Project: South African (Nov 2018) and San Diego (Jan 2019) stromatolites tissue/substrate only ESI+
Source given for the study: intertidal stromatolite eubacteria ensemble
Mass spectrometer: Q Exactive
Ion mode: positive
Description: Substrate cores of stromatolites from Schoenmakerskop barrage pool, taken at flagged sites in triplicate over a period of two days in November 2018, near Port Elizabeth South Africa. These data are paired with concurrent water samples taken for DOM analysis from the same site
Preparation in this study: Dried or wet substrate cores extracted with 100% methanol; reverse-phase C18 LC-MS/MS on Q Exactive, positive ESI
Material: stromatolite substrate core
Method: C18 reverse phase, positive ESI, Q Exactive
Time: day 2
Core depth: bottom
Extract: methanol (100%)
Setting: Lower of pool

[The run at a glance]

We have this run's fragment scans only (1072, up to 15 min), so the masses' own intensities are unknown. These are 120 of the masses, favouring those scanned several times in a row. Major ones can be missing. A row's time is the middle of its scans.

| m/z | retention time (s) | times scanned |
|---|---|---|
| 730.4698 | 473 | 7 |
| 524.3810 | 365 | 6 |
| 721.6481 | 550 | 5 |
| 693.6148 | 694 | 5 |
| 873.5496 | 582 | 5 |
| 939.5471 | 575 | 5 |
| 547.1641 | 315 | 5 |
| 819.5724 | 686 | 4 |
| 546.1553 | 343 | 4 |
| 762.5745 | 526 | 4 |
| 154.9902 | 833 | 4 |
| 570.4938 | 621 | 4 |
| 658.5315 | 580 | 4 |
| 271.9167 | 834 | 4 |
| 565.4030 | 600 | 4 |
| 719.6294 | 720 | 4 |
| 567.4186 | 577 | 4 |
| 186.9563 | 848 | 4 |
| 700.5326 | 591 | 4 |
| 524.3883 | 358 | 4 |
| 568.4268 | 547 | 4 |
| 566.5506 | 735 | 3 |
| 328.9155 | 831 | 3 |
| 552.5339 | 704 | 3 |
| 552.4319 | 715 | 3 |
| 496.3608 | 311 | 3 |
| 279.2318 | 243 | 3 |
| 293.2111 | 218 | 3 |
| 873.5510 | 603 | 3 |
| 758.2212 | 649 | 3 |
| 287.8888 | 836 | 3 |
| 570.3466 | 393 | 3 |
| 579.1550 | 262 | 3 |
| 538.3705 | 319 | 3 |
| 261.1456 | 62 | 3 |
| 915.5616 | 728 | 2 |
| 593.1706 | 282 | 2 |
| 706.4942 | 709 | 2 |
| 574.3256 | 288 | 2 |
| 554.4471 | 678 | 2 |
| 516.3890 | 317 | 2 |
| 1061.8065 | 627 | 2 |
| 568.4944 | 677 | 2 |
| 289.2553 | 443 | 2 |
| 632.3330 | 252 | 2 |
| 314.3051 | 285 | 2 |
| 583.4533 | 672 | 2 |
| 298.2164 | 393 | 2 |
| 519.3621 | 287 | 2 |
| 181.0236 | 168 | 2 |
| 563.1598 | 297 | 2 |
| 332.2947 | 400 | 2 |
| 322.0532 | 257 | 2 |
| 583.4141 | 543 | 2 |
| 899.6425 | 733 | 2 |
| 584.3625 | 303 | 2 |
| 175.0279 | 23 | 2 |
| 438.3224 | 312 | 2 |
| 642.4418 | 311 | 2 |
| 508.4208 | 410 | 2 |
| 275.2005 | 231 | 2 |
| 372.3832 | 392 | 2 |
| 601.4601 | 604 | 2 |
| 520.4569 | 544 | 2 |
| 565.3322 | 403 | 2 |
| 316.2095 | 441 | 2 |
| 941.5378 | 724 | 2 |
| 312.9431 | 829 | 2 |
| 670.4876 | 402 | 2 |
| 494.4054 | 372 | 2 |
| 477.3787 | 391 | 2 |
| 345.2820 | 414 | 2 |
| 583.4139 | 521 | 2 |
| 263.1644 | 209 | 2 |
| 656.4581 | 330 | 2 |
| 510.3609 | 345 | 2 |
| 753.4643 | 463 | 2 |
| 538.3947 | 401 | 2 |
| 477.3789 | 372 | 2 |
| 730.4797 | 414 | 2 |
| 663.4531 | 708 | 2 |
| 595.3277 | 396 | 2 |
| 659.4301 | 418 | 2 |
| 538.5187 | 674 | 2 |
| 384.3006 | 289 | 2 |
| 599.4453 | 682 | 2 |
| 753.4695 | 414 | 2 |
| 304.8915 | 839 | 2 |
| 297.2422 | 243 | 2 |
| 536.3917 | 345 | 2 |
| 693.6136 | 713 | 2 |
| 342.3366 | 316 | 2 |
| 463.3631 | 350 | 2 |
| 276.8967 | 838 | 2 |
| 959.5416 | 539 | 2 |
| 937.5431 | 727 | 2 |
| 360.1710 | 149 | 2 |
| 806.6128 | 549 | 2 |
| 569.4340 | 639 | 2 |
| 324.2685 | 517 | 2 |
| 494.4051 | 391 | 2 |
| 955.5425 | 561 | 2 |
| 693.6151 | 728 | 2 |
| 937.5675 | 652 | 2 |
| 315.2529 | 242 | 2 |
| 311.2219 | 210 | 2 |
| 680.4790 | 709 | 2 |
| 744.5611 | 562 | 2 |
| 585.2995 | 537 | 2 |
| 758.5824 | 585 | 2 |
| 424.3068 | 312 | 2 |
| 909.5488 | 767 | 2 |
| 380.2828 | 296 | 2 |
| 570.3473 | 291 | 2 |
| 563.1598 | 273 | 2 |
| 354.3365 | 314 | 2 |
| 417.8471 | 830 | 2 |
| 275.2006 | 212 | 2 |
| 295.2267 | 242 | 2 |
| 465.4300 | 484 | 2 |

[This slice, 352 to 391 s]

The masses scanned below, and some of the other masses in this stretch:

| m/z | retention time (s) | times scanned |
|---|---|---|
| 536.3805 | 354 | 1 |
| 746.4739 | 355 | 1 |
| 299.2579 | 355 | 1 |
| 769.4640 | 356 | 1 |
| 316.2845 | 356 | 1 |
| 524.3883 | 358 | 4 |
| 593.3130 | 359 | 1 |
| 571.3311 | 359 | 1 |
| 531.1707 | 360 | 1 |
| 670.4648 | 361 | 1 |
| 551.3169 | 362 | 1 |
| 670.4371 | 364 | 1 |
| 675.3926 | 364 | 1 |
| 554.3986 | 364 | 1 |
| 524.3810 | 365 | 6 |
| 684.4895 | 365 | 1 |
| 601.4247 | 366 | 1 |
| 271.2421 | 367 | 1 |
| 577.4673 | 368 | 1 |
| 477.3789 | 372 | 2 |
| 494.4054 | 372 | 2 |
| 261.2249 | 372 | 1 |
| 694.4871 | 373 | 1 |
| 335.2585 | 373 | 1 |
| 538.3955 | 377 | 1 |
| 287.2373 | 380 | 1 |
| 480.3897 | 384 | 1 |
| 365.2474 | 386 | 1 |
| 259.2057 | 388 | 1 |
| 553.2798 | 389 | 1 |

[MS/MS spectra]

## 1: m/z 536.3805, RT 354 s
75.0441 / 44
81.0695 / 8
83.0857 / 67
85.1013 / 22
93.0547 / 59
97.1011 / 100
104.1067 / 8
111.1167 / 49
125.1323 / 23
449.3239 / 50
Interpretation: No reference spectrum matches. Tentative formulas, best first: C27H54NO9+ 0.46. Small ions: 125.1323 C9H17+, 111.1167 C8H15+, 104.1067 C5H14NO+, 97.1011 C7H13+, 93.0547 C3H9O3+, 85.1013 C6H13+, 83.0857 C6H11+, 81.0695 C6H9+, 75.0441 C3H7O2+.

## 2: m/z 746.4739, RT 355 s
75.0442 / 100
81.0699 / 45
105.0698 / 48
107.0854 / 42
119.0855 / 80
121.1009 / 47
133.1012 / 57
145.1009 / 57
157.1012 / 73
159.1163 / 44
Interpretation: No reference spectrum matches. Tentative formulas, best first: C42H69NO8P+ 0.20. Small ions: 159.1163 C12H15+, 157.1012 C12H13+, 145.1009 C11H13+, 133.1012 C10H13+, 121.1009 C9H13+, 119.0855 C9H11+, 107.0854 C8H11+, 105.0698 C8H9+, 81.0699 C6H9+, 75.0442 C3H7O2+.

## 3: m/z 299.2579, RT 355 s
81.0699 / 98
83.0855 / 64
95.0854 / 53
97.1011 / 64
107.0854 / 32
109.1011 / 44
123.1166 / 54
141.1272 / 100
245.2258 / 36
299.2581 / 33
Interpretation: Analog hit: FA 18:2 | [M+H]+ | delta +18.0106 | +H2O. Ion formula C18H35O3+. Most simply water added: a hydrated form, or a less dehydrated ion of the same compound, position undetermined. The formula is firmer than the structure.
Peak formulas, by exact mass:
  m/z 81.0699 C6H9+
  m/z 83.0855 C6H11+
  m/z 95.0854 C7H11+
  m/z 97.1011 C7H13+
  m/z 107.0854 C8H11+
  m/z 109.1011 C8H13+
  m/z 123.1166 C9H15+
  m/z 141.1272 C9H17O+
  m/z 245.2258 C18H29+ (3 H2O lost)
  m/z 299.2581 C18H35O3+ precursor

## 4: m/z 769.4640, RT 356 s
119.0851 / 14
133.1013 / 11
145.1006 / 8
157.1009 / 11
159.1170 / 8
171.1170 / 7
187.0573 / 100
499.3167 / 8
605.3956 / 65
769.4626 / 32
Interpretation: Ion C46H66NaO8+, likely [M+Na]+ of C46H66O8; structure open. Confidence 0.88. Class: Prenol lipids.
Peak formulas, by exact mass:
  m/z 119.0851 C9H11+
  m/z 133.1013 C10H13+
  m/z 145.1006 C11H13+
  m/z 157.1009 C12H13+
  m/z 159.1170 C12H15+
  m/z 171.1170 C13H15+
  m/z 187.0573 C6H12NaO5+
  m/z 499.3167 C32H44NaO3+
  m/z 605.3956 C40H54NaO3+
  m/z 769.4626 C46H66NaO8+ precursor

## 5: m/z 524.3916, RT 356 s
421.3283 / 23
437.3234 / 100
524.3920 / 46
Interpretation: Ion formula probably C28H55NNaO6+. This scan alone may not settle the call. Confidence 0.81.
Peak formulas, by exact mass:
  m/z 421.3283 C24H46NaO4+
  m/z 437.3234 C24H46NaO5+ (C4H9NO lost)
  m/z 524.3920 C28H55NNaO6+ precursor

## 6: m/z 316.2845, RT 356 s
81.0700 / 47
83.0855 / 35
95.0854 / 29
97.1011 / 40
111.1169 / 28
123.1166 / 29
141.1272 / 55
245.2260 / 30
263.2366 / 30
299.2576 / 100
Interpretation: The ion is C18H38NO3+. Confidence 1.00.
Peak formulas, by exact mass:
  m/z 81.0700 C6H9+
  m/z 83.0855 C6H11+
  m/z 95.0854 C7H11+
  m/z 97.1011 C7H13+
  m/z 111.1169 C8H15+
  m/z 123.1166 C9H15+
  m/z 141.1272 C9H17O+
  m/z 245.2260 C18H29+
  m/z 263.2366 C18H31O+ (2 H2O + NH3 lost)
  m/z 299.2576 C18H35O3+ (NH3 lost)

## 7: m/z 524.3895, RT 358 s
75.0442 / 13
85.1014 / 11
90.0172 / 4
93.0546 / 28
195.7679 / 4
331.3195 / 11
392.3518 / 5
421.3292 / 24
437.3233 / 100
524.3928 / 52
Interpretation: Ion formula probably C28H55NNaO6+. This scan alone may not settle the call. Confidence 0.66.
Peak formulas, by exact mass:
  m/z 75.0442 C3H7O2+
  m/z 85.1014 C6H13+
  m/z 93.0546 C3H9O3+
  m/z 331.3195 C20H43O3+
  m/z 392.3518 C25H46NO2+
  m/z 437.3233 C24H46NaO5+ (C4H9NO lost)
  m/z 524.3928 C28H55NNaO6+ precursor

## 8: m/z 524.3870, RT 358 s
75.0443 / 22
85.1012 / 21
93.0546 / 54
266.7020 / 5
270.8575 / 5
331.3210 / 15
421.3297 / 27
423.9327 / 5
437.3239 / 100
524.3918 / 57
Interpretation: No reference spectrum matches. Formula: undetermined. Small ions: 93.0546 C3H9O3+, 85.1012 C6H13+, 75.0443 C3H7O2+.

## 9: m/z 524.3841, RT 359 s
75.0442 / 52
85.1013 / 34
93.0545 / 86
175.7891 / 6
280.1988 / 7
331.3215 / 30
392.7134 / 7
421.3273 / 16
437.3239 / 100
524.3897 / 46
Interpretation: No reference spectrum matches. Formula: undetermined. Small ions: 93.0545 C3H9O3+, 85.1013 C6H13+, 75.0442 C3H7O2+.

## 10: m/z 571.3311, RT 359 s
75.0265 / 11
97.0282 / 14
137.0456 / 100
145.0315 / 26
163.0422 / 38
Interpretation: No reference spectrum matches. Tentative formulas, best first: C31H47N4O4S+ 0.14. Small ions: 137.0456 C5H5N4O+, 97.0282 C5H5O2+.

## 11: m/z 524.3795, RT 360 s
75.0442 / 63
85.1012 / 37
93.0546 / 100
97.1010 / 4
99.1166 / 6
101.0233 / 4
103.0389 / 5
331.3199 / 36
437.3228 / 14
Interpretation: Ion C26H54NO9+, likely [M+NH4]+ of C26H50O9; structure open. Confidence 0.78.
Peak formulas, by exact mass:
  m/z 75.0442 C3H7O2+
  m/z 85.1012 C6H13+
  m/z 93.0546 C3H9O3+
  m/z 97.1010 C7H13+
  m/z 99.1166 C7H15+
  m/z 101.0233 C4H5O3+
  m/z 103.0389 C4H7O3+
  m/z 331.3199 C20H43O3+
Ranked candidates for C26H50O9 [M+NH4]+:
  0.07 CCCCCCCCCCCCCCCCCOCC(O)COC1OC(C(=O)O)C(O)C(O)C1O (in silico)
  0.04 CC(C)CCCCCCCCCCCCCCOCC(O)COC1OC(C(=O)O)C(O)C(O)C1O (in silico)
  0.89 something else

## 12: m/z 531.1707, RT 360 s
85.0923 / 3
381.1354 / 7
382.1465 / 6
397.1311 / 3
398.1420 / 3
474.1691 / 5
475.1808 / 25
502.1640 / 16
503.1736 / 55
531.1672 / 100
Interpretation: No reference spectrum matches. Tentative formulas, best first: C21H32NaO14+ 0.09.

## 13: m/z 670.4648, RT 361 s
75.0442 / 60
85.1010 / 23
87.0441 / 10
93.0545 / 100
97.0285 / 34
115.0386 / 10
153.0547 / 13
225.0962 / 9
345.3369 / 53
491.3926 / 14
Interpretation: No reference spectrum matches. Tentative formulas, best first: C35H64N3O9+ 0.18; C40H64NO7+ 0.13. Small ions: 153.0547 C8H9O3+, 115.0386 C5H7O3+, 97.0285 C5H5O2+, 93.0545 C3H9O3+, 87.0441 C4H7O2+, 85.1010 C6H13+, 75.0442 C3H7O2+.

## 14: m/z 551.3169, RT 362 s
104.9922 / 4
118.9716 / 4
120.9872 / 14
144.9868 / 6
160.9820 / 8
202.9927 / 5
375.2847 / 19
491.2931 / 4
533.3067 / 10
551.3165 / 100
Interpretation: Comes out with scan 11, and together they fit one molecule, C26H50O9, as [M+NH4]+ there and [M+2Na-H]+ here. Without that clue: Ion C27H52O7PS+; neutral C27H51O7PS, RDBE 3; structure open.
Peak formulas, by exact mass:
  m/z 202.9927 C7H8O3PS+
  m/z 491.2931 C25H48O5PS+ (C2H4O2 lost)
  m/z 533.3067 C27H50O6PS+ (H2O lost)
  m/z 551.3165 C27H52O7PS+ precursor

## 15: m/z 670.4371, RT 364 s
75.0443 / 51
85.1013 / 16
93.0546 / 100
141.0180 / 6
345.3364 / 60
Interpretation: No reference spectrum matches. Tentative formulas, best first: C32H64NO13+ 0.61. If right, neutral C32H60O13, [M+NH4]+. If C32H64NO13+: assigned product ions: 345.3364 C21H45O3+, 141.0180 C6H5O4+, 93.0546 C3H9O3+, 85.1013 C6H13+, 75.0443 C3H7O2+.

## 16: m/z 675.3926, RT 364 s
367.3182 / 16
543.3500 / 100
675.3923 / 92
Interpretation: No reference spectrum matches. Tentative formulas, best first: C32H60NaO13+ 0.43. Precursor loses C5H8O4 to 543.3500.

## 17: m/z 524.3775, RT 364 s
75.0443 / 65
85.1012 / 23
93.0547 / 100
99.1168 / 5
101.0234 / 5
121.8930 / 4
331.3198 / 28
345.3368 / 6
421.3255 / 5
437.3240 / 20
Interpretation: Ion C26H54NO9+, likely [M+NH4]+ of C26H50O9; structure open. Confidence 0.79.
Peak formulas, by exact mass:
  m/z 75.0443 C3H7O2+
  m/z 85.1012 C6H13+
  m/z 93.0547 C3H9O3+
  m/z 99.1168 C7H15+
  m/z 101.0234 C4H5O3+
  m/z 331.3198 C20H43O3+
  m/z 345.3368 C21H45O3+
Ranked candidates for C26H50O9 [M+NH4]+:
  0.07 CCCCCCCCCCCCCCCCCOCC(O)COC1OC(C(=O)O)C(O)C(O)C1O (in silico)
  0.04 CC(C)CCCCCCCCCCCCCCOCC(O)COC1OC(C(=O)O)C(O)C(O)C1O (in silico)
  0.89 something else

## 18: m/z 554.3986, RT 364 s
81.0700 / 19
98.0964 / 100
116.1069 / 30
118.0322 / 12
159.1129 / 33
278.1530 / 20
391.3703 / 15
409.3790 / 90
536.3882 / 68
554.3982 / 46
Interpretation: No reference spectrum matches. Tentative formulas, best first: C30H56N3O4S+ 0.19. Precursor loses H2O to 536.3882. Small ions: 159.1129 C7H15N2O2+, 116.1069 C6H14NO+, 98.0964 C6H12N+, 81.0700 C6H9+.

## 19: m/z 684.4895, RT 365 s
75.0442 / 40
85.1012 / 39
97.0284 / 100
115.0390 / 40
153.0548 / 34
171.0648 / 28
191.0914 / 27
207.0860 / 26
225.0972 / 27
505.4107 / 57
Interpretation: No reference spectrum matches. Tentative formulas, best first: C34H70NO12+ 0.47. Small ions: 153.0548 C8H9O3+, 115.0390 C5H7O3+, 97.0284 C5H5O2+, 85.1012 C6H13+, 75.0442 C3H7O2+.

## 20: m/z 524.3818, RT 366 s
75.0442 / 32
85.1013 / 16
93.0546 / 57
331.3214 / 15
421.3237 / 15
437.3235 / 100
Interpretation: Ion C26H54NO9+, likely [M+NH4]+ of C26H50O9; structure open. This scan alone may not settle the call. Confidence 0.73.
Peak formulas, by exact mass:
  m/z 75.0442 C3H7O2+
  m/z 85.1013 C6H13+
  m/z 93.0546 C3H9O3+
  m/z 331.3214 C20H43O3+

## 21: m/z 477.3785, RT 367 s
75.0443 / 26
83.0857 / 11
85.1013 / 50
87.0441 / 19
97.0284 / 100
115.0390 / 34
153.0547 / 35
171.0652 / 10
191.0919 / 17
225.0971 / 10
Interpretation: Ion C26H53O7+, likely [M+H]+ of C26H52O7; structure open. Confidence 0.96.
Peak formulas, by exact mass:
  m/z 75.0443 C3H7O2+
  m/z 83.0857 C6H11+
  m/z 85.1013 C6H13+
  m/z 87.0441 C4H7O2+
  m/z 97.0284 C5H5O2+
  m/z 115.0390 C5H7O3+
  m/z 153.0547 C8H9O3+
  m/z 171.0652 C8H11O4+
  m/z 191.0919 C8H15O5+
  m/z 225.0971 C8H17O7+
Ranked candidates for C26H52O7 [M+H]+:
  0.13 CCCCCCCCCCCCCCCCCCOCC(O)COC1C(O)C(O)C(O)C1O (in silico)
  0.04 CCCCCCCCCCCCCCCCCCOCC(CO)OC1OCC(O)C(O)C1O
  0.03 2-(2-hydroxy-3-octadecoxypropoxy)oxane-3,4,5-triol, CCCCCCCCCCCCCCCCCCOCC(O)COC1OCC(O)C(O)C1O
  0.03 CC(C)CCCCCCCCCCCCCCCOCC(O)COC1C(O)C(O)C(O)C1O (in silico)
  0.77 something else

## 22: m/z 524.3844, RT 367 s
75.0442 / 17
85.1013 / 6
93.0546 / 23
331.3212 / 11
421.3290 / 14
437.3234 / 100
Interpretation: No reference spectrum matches. Formula: undetermined. Small ions: 93.0546 C3H9O3+, 85.1013 C6H13+, 75.0442 C3H7O2+.

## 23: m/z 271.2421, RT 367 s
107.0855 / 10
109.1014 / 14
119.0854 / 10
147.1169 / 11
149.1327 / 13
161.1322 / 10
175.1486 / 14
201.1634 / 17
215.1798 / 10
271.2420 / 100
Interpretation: The ion is C20H31+. Confidence 1.00.
Peak formulas, by exact mass:
  m/z 107.0855 C8H11+
  m/z 109.1014 C8H13+
  m/z 119.0854 C9H11+
  m/z 147.1169 C11H15+
  m/z 149.1327 C11H17+
  m/z 161.1322 C12H17+
  m/z 175.1486 C13H19+ (C7H12 lost)
  m/z 201.1634 C15H21+ (C5H10 lost)
  m/z 215.1798 C16H23+ (C4H8 lost)
  m/z 271.2420 C20H31+ precursor

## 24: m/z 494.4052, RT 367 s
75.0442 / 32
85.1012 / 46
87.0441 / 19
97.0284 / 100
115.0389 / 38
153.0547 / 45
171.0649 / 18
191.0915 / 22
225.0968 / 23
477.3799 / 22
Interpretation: Comes out with scan 21, and together they fit one molecule, C26H52O7, as [M+H]+ there and [M+NH4]+ here. So this ion is probably C26H56NO7+.
Peak formulas, by exact mass:
  m/z 75.0442 C3H7O2+
  m/z 85.1012 C6H13+
  m/z 87.0441 C4H7O2+
  m/z 97.0284 C5H5O2+
  m/z 115.0389 C5H7O3+
  m/z 153.0547 C8H9O3+
  m/z 171.0649 C8H11O4+
  m/z 191.0915 C8H15O5+
  m/z 225.0968 C8H17O7+
  m/z 477.3799 C26H53O7+ (NH3 lost)
Ranked candidates for C26H52O7 [M+NH4]+:
  0.11 CCCCCCCCCCCCCCCCCCOCC(O)COC1C(O)C(O)C(O)C1O (in silico)
  0.03 CC(C)CCCCCCCCCCCCCCCOCC(O)COC1C(O)C(O)C(O)C1O (in silico)
  0.86 something else

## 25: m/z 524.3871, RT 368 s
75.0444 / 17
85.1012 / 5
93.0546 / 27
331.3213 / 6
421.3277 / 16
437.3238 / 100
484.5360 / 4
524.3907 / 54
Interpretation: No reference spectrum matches. Formula: undetermined. Small ions: 93.0546 C3H9O3+, 75.0444 C3H7O2+.

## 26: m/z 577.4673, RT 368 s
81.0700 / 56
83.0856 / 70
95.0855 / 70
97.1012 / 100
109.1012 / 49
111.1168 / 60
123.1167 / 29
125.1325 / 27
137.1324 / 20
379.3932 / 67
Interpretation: [M+H]+ of C32H64O8; probably CC(O)CCCCCCCCCCCCCCCCCCCCCC(O)CCOC1OC(CO)C(O)C(O)C1O or a near isomer. Confidence 0.77. Class: Fatty Acyls.
Peak formulas, by exact mass:
  m/z 81.0700 C6H9+
  m/z 83.0856 C6H11+
  m/z 95.0855 C7H11+
  m/z 97.1012 C7H13+
  m/z 109.1012 C8H13+
  m/z 111.1168 C8H15+
  m/z 123.1167 C9H15+
  m/z 125.1325 C9H17+
  m/z 137.1324 C10H17+
  m/z 379.3932 C26H51O+

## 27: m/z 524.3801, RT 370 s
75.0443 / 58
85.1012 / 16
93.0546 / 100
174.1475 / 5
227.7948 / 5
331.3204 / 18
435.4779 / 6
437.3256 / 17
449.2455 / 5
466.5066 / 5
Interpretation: Ion C26H54NO9+, likely [M+NH4]+ of C26H50O9; structure open. Confidence 0.78.
Peak formulas, by exact mass:
  m/z 75.0443 C3H7O2+
  m/z 85.1012 C6H13+
  m/z 93.0546 C3H9O3+
  m/z 331.3204 C20H43O3+
Ranked candidates for C26H50O9 [M+NH4]+:
  0.07 CCCCCCCCCCCCCCCCCOCC(O)COC1OC(C(=O)O)C(O)C(O)C1O (in silico)
  0.04 CC(C)CCCCCCCCCCCCCCOCC(O)COC1OC(C(=O)O)C(O)C(O)C1O (in silico)
  0.89 something else

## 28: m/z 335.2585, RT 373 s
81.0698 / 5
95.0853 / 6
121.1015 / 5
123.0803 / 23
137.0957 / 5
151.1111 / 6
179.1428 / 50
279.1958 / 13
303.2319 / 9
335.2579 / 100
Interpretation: The ion is C21H35O3+. Confidence 0.99.
Peak formulas, by exact mass:
  m/z 81.0698 C6H9+
  m/z 95.0853 C7H11+
  m/z 121.1015 C9H13+
  m/z 123.0803 C8H11O+
  m/z 137.0957 C9H13O+
  m/z 151.1111 C10H15O+
  m/z 179.1428 C12H19O+
  m/z 279.1958 C17H27O3+ (C4H8 lost)
  m/z 303.2319 C20H31O2+ (CH4O lost)
  m/z 335.2579 C21H35O3+ precursor

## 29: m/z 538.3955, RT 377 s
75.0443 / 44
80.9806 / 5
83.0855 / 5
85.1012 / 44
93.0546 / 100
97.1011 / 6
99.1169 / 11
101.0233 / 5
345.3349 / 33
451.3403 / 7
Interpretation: Ion C27H56NO9+, likely [M+NH4]+ of C27H52O9; structure open. Confidence 0.98.
Peak formulas, by exact mass:
  m/z 75.0443 C3H7O2+
  m/z 83.0855 C6H11+
  m/z 85.1012 C6H13+
  m/z 93.0546 C3H9O3+
  m/z 97.1011 C7H13+
  m/z 99.1169 C7H15+
  m/z 101.0233 C4H5O3+
  m/z 345.3349 C21H45O3+
Ranked candidates for C27H52O9 [M+NH4]+:
  0.14 CCCCCCCCCCCCCCCCCCOCC(O)COC1OC(C(=O)O)C(O)C(O)C1O (in silico)
  0.03 CCCCCCCCCCCCCCCCCCOCC(CO)OC1OC(C(=O)O)C(O)C(O)C1O (in silico)
  0.83 something else

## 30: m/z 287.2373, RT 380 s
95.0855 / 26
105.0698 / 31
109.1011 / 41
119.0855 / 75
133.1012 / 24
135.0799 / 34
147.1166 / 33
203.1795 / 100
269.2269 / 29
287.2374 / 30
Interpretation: The ion is C20H31O+. Confidence 1.00.
Peak formulas, by exact mass:
  m/z 95.0855 C7H11+
  m/z 105.0698 C8H9+
  m/z 109.1011 C8H13+
  m/z 119.0855 C9H11+
  m/z 133.1012 C10H13+
  m/z 135.0799 C9H11O+
  m/z 147.1166 C11H15+
  m/z 203.1795 C15H23+ (C5H8O lost)
  m/z 269.2269 C20H29+ (H2O lost)
  m/z 287.2374 C20H31O+ precursor

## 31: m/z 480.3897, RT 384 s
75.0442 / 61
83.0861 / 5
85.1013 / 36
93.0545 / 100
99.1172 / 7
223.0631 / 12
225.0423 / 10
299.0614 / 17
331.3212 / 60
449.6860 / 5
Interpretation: Ion formula probably C25H54NO7+. Confidence 0.52.
Peak formulas, by exact mass:
  m/z 75.0442 C3H7O2+
  m/z 83.0861 C6H11+
  m/z 85.1013 C6H13+
  m/z 93.0545 C3H9O3+
  m/z 99.1172 C7H15+
  m/z 331.3212 C20H43O3+
Ranked candidates for C25H50O7 [M+NH4]+:
  0.44 sacrotride A, CCCCCCC(C)CCCCCCCCCOCC(O)COC1C(O)C(O)C(O)C1O
  0.56 something else

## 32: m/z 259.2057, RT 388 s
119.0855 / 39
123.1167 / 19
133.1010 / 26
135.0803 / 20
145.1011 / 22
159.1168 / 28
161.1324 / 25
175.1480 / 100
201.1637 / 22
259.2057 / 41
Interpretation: The ion is C18H27O+. Confidence 1.00. Class: Prenol lipids.
Peak formulas, by exact mass:
  m/z 119.0855 C9H11+
  m/z 123.1167 C9H15+
  m/z 133.1010 C10H13+
  m/z 135.0803 C9H11O+
  m/z 145.1011 C11H13+
  m/z 159.1168 C12H15+
  m/z 161.1324 C12H17+ (C6H10O lost)
  m/z 175.1480 C13H19+ (C5H8O lost)
  m/z 201.1637 C15H21+ (C3H6O lost)
  m/z 259.2057 C18H27O+ precursor

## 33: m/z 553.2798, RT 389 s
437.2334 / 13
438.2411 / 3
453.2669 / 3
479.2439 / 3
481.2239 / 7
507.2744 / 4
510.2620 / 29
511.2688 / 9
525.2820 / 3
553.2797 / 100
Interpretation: Ion formula probably C33H37N4O4+. Confidence 0.61.
Peak formulas, by exact mass:
  m/z 437.2334 C28H29N4O+
  m/z 453.2669 C31H35NO2+•
  m/z 479.2439 C30H31N4O2+ (C3H6O2 lost)
  m/z 481.2239 C29H29N4O3+ (C4H8O lost)
  m/z 507.2744 C32H35N4O2+ (CH2O2 lost)
  m/z 511.2688 C31H35N4O3+ (C2H2O lost)
  m/z 553.2797 C33H37N4O4+ precursor

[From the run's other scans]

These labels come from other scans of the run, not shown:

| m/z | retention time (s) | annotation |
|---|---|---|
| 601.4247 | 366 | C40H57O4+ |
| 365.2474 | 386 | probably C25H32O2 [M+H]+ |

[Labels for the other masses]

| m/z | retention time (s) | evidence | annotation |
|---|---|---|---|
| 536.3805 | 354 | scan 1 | unassigned |
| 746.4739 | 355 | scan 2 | unassigned |
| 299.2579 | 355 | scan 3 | C18H35O3+ |
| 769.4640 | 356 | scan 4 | probably C46H66O8 [M+Na]+ |
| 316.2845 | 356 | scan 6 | C18H38NO3+ |
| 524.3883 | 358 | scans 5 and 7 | tentatively C28H55NNaO6+ |
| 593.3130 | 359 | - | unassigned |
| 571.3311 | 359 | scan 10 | unassigned |
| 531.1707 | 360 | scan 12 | unassigned |
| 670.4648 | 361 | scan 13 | unassigned |
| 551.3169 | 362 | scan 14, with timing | C27H52O7PS+, though it may just be [M+2Na-H]+ of the molecule that gives 524.3810 (C26H50O9) |
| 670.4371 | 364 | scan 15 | unassigned |
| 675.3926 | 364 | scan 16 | unassigned |
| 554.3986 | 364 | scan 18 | unassigned |
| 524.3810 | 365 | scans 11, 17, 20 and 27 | probably C26H50O9 [M+NH4]+ |
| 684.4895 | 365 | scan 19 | unassigned |
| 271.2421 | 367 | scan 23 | C20H31+ |
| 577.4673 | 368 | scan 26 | likely CC(O)CCCCCCCCCCCCCCCCCCCCCC(O)CCOC1OC(CO)C(O)C(O)C1O or an isomer, C32H64O8 [M+H]+ |
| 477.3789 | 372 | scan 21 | probably C26H52O7 [M+H]+ |
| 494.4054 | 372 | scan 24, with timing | probably [M+NH4]+ of the molecule that gives 477.3789 (C26H52O7) |
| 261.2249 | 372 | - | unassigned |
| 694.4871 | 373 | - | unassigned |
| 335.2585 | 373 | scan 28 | C21H35O3+ |
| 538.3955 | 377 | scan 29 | probably C27H52O9 [M+NH4]+ |
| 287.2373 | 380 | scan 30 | C20H31O+ |
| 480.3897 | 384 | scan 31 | tentatively C25H54NO7+ |
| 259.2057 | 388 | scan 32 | C18H27O+ |
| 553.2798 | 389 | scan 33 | tentatively C33H37N4O4+ |

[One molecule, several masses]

- At 372 s, 2 masses probably come from one molecule, C26H52O7: 477.3789 [M+H]+ and 494.4054 [M+NH4]+.